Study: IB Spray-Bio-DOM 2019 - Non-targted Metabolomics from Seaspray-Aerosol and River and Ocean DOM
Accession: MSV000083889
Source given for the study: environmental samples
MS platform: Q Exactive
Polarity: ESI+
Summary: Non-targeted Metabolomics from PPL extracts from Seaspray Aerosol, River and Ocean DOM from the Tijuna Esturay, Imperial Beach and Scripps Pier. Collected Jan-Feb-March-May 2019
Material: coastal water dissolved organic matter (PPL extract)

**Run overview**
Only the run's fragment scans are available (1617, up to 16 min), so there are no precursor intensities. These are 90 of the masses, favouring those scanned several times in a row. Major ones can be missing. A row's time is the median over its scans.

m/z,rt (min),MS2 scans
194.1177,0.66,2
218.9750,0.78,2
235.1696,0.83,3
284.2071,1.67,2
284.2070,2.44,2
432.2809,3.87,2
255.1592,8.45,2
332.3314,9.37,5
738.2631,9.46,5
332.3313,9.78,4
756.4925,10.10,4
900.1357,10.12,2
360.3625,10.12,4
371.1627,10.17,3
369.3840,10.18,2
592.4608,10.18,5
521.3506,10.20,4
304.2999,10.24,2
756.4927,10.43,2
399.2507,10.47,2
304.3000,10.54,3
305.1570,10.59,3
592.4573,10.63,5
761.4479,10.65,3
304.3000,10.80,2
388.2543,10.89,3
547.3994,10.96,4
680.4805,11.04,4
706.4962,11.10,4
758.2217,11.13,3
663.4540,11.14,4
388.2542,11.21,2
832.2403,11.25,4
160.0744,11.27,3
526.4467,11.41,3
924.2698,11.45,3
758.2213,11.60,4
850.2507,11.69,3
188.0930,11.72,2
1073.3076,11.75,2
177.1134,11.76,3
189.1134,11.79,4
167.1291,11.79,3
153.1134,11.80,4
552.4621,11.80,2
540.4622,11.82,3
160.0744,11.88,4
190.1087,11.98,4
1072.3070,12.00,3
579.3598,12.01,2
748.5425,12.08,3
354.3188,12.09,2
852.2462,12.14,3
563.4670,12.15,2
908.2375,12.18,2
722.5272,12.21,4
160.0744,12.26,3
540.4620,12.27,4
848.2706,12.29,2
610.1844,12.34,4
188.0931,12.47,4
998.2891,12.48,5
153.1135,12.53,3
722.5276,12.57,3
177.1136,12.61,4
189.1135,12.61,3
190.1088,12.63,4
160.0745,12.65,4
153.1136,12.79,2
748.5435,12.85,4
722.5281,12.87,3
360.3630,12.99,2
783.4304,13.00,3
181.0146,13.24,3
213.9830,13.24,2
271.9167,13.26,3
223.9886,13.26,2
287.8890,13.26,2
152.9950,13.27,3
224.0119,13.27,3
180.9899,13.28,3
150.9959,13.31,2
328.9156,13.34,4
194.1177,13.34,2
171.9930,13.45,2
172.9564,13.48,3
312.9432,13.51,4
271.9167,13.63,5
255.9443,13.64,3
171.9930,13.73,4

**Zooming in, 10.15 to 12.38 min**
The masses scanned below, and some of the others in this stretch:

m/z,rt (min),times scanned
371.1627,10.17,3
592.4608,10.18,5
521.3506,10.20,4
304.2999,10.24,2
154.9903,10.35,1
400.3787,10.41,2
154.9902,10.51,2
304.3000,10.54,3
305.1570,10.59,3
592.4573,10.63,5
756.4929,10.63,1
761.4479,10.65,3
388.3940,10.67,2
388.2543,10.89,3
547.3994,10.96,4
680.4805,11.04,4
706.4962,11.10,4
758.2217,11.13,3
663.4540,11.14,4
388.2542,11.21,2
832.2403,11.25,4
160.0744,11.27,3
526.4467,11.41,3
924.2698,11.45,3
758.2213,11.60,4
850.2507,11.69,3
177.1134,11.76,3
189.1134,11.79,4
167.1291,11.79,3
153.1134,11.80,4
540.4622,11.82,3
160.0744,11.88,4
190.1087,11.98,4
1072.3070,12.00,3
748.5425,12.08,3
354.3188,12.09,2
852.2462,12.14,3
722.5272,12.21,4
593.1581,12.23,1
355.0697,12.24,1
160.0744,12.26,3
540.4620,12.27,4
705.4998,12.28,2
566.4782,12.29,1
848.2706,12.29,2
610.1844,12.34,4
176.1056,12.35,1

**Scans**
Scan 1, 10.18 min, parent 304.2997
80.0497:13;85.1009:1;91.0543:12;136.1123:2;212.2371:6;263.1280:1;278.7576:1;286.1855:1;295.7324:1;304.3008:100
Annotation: Tentatively Benzododecinium, CCCCCCCCCCCC[N+](C)(C)Cc1ccccc1 or a related isomer (C21H38N, [M]+).
Possible structures for C21H38N [M]+ (probability):
- Benzododecinium, CCCCCCCCCCCC[N+](C)(C)Cc1ccccc1 34%
- Cetylpyridinium, CCCCCCCCCCCCCCCC[n+]1ccccc1 6%
- none of these 60%

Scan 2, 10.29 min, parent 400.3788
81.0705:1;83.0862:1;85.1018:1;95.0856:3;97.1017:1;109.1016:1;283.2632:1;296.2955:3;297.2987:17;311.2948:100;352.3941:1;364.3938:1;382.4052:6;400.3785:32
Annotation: C24H50NO3+; most likely C24H50NO3 as [M]+. No structure assigned.
Possible structures for C24H50NO3 [M]+ (probability):
- 2-hydroxyethyl-dimethyl-(2-octadecanoyloxyethyl)azanium, CCCCCCCCCCCCCCCCCC(=O)OCC[N+](C)(C)CCO 49%
- none of these 51%

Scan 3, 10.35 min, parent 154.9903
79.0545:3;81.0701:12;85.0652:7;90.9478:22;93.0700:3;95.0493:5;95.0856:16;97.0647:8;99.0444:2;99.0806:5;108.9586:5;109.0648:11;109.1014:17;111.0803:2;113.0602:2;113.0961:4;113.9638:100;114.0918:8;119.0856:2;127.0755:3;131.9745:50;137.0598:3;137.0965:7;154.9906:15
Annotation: Probably not a sample metabolite as such: iron adduct ion, FeC4H7N2O+.

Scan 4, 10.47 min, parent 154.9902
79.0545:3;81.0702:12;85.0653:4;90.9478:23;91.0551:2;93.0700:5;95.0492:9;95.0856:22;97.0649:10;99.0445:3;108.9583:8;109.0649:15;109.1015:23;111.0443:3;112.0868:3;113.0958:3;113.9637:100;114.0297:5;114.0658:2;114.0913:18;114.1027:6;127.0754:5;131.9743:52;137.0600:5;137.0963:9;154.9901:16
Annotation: Probably not a sample metabolite as such: iron adduct ion, FeC4H7N2O+.

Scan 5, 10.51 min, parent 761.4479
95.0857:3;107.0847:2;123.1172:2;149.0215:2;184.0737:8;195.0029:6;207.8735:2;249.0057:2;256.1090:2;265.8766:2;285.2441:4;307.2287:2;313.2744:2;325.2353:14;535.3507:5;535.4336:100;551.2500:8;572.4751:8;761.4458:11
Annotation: Likely the lipid SQDG 28:0 (C37H70O12S, [M+Na]+).

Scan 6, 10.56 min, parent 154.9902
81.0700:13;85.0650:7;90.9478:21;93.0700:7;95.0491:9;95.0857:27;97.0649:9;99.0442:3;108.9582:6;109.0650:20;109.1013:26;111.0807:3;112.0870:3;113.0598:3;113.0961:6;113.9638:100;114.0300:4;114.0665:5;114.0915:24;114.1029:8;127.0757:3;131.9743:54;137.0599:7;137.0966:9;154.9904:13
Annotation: Probably not a sample metabolite as such: iron adduct ion, FeC4H7N2O+.

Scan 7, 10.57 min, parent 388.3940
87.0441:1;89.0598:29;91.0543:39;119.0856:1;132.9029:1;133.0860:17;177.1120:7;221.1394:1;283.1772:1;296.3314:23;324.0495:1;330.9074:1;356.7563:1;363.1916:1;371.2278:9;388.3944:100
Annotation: The ion is C27H50N+. This scan alone may not settle the call.

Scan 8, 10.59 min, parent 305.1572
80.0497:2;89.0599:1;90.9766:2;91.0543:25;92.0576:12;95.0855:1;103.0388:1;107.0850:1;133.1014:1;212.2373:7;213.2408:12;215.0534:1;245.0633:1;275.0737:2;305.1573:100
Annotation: The ion is C12H26NaO7+. Another ion of the same compound would help confirm this.

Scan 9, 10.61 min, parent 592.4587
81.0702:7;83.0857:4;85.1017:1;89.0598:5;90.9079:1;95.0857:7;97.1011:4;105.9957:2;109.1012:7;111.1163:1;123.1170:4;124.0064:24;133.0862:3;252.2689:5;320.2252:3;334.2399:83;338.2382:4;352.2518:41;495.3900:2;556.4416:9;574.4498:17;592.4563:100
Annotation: Fragments with one fitting formula: 109.1012 C8H13+, 97.1011 C7H13+, 95.0857 C7H11+, 89.0598 C4H9O2+, 81.0702 C6H9+. Formula: undetermined. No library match.

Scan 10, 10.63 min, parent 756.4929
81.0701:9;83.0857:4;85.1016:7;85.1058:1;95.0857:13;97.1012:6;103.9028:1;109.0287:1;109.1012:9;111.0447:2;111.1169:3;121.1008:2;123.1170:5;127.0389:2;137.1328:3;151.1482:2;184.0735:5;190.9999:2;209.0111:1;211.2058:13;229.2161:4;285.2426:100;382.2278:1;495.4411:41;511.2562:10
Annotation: Appears at about the same time as scan 5, and the two masses fit one molecule, C37H70O12S, as [M+Na]+ there and [M+NH4]+ here. SQDG 14:0_14:0, C37H70O12S, [M+NH4]+; sulfoquinovosyldiacylglycerol by its class-specific fragments.

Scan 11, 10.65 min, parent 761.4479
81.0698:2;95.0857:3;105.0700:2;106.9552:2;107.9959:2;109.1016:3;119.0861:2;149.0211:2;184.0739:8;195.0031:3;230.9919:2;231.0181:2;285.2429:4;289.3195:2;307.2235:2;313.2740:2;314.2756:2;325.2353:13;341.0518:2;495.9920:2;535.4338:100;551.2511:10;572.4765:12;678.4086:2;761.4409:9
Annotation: A weak lead: SQDG 28:0, C37H70O12S, [M+Na]+. This scan alone may not settle the call.

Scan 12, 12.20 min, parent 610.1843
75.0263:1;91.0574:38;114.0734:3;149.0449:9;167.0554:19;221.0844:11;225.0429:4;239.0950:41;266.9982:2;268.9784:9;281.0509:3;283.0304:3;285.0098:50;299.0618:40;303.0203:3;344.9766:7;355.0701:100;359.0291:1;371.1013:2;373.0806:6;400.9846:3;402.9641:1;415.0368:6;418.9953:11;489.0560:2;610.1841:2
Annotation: Reads as siloxane background ion.

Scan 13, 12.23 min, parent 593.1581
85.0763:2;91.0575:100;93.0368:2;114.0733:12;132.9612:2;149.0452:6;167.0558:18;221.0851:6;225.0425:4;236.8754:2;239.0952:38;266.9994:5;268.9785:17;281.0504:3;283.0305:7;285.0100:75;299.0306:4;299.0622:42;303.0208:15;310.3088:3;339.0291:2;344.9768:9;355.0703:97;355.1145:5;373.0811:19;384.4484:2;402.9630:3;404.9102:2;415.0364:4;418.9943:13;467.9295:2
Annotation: Reads as siloxane background ion.

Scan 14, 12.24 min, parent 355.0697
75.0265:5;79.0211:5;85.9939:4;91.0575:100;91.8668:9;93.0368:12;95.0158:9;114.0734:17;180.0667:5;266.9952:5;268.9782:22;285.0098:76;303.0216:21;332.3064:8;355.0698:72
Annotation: Reads as siloxane background ion.

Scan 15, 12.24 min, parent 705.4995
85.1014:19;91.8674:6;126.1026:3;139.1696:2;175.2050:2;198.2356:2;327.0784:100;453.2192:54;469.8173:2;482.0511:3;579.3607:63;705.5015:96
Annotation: Best ion formula, uncertain: C45H70O4P+.
Possible structures for C45H69O4P [M+H]+ (probability):
- tris(2-nonylphenyl) phosphate, CCCCCCCCCc1ccccc1OP(=O)(Oc1ccccc1CCCCCCCCC)Oc1ccccc1CCCCCCCCC 9%
- tris[2-(7-methyloctyl)phenyl] phosphate, CC(C)CCCCCCc1ccccc1OP(=O)(Oc1ccccc1CCCCCCC(C)C)Oc1ccccc1CCCCCCC(C)C 7%
- tris(4-nonylphenyl) phosphate, CCCCCCCCCc1ccc(OP(=O)(Oc2ccc(CCCCCCCCC)cc2)Oc2ccc(CCCCCCCCC)cc2)cc1 7%
- CCCCCCC(C)(C)c1ccc(OP(=O)(Oc2ccc(C(C)(C)CCCCCC)cc2)Oc2ccc(C(C)(C)CCCCCC)cc2)cc1 (in silico) 4%
- none of these 73%

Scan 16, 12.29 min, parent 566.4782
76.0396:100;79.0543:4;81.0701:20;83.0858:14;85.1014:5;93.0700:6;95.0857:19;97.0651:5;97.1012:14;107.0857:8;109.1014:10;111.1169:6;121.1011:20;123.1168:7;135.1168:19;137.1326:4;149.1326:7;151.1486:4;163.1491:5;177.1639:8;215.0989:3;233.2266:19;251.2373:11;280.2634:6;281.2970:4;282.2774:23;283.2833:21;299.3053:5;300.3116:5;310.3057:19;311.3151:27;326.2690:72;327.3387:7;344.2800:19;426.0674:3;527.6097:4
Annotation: C34H64NO5+; most likely C34H63NO5 as [M+H]+. No structure assigned. Likely class: Carboxylic acids and derivatives. This scan alone may not settle the call.

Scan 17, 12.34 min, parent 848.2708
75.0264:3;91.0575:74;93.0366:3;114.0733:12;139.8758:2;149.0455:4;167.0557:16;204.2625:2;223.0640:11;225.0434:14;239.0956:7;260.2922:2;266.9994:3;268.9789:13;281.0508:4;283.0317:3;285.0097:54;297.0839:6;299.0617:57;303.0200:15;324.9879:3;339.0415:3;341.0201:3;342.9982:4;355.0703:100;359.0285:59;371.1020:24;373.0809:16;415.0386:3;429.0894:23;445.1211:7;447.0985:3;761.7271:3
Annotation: Reads as siloxane background ion.

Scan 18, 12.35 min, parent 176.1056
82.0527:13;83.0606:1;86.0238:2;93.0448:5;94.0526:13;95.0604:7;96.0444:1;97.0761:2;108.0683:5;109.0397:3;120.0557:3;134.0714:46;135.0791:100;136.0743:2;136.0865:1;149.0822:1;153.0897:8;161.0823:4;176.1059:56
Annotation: Fragments with one fitting formula: 134.0714 C7H8N3+. Formula: undetermined. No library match.

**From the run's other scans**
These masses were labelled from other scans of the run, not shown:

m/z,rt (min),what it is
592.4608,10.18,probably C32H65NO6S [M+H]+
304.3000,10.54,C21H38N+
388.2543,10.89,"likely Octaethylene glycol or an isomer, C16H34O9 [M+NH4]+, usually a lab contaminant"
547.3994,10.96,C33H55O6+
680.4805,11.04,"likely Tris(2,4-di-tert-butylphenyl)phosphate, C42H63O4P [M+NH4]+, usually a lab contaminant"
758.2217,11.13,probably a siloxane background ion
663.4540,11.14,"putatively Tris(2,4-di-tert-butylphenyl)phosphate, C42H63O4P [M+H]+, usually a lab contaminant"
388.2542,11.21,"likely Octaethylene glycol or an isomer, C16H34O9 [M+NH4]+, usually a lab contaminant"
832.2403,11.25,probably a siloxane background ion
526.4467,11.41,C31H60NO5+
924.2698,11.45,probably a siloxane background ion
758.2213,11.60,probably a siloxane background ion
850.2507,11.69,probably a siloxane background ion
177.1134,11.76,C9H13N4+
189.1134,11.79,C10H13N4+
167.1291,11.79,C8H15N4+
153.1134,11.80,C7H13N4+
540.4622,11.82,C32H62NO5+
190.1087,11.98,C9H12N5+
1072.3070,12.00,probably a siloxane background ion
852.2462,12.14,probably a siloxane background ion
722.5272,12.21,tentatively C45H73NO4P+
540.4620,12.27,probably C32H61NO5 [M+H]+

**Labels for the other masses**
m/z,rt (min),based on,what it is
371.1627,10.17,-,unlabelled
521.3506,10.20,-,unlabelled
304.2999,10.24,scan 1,"tentatively Benzododecinium or an isomer, C21H38N [M]+, usually a lab contaminant"
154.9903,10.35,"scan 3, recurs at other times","probably an iron adduct ion (perhaps background, or a peak's tail)"
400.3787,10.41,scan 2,probably C24H50NO3 [M]+
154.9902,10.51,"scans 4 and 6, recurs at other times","probably an iron adduct ion (perhaps background, or a peak's tail)"
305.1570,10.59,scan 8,probably C12H26NaO7+
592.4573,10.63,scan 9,unlabelled
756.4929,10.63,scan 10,"SQDG 14:0_14:0, C37H70O12S [M+NH4]+"
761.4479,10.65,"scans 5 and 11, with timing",probably [M+Na]+ of the molecule that gives 756.4929 (SQDG 14:0_14:0)
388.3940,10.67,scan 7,probably C27H50N+
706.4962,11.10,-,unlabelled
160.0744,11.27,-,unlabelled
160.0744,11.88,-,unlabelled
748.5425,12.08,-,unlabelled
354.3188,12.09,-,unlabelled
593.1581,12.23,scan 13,probably a siloxane background ion
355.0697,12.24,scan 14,probably a siloxane background ion
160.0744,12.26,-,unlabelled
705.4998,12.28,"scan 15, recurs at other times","tentatively C45H70O4P+ (perhaps background, or a peak's tail)"
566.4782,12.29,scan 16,probably C34H63NO5 [M+H]+
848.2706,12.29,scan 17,probably a siloxane background ion
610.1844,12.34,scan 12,probably a siloxane background ion
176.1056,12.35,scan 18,unlabelled

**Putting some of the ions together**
- At 10.63 min, 2 masses probably come from one molecule, SQDG 14:0_14:0 (C37H70O12S): 756.4929 [M+NH4]+ and 761.4479 [M+Na]+.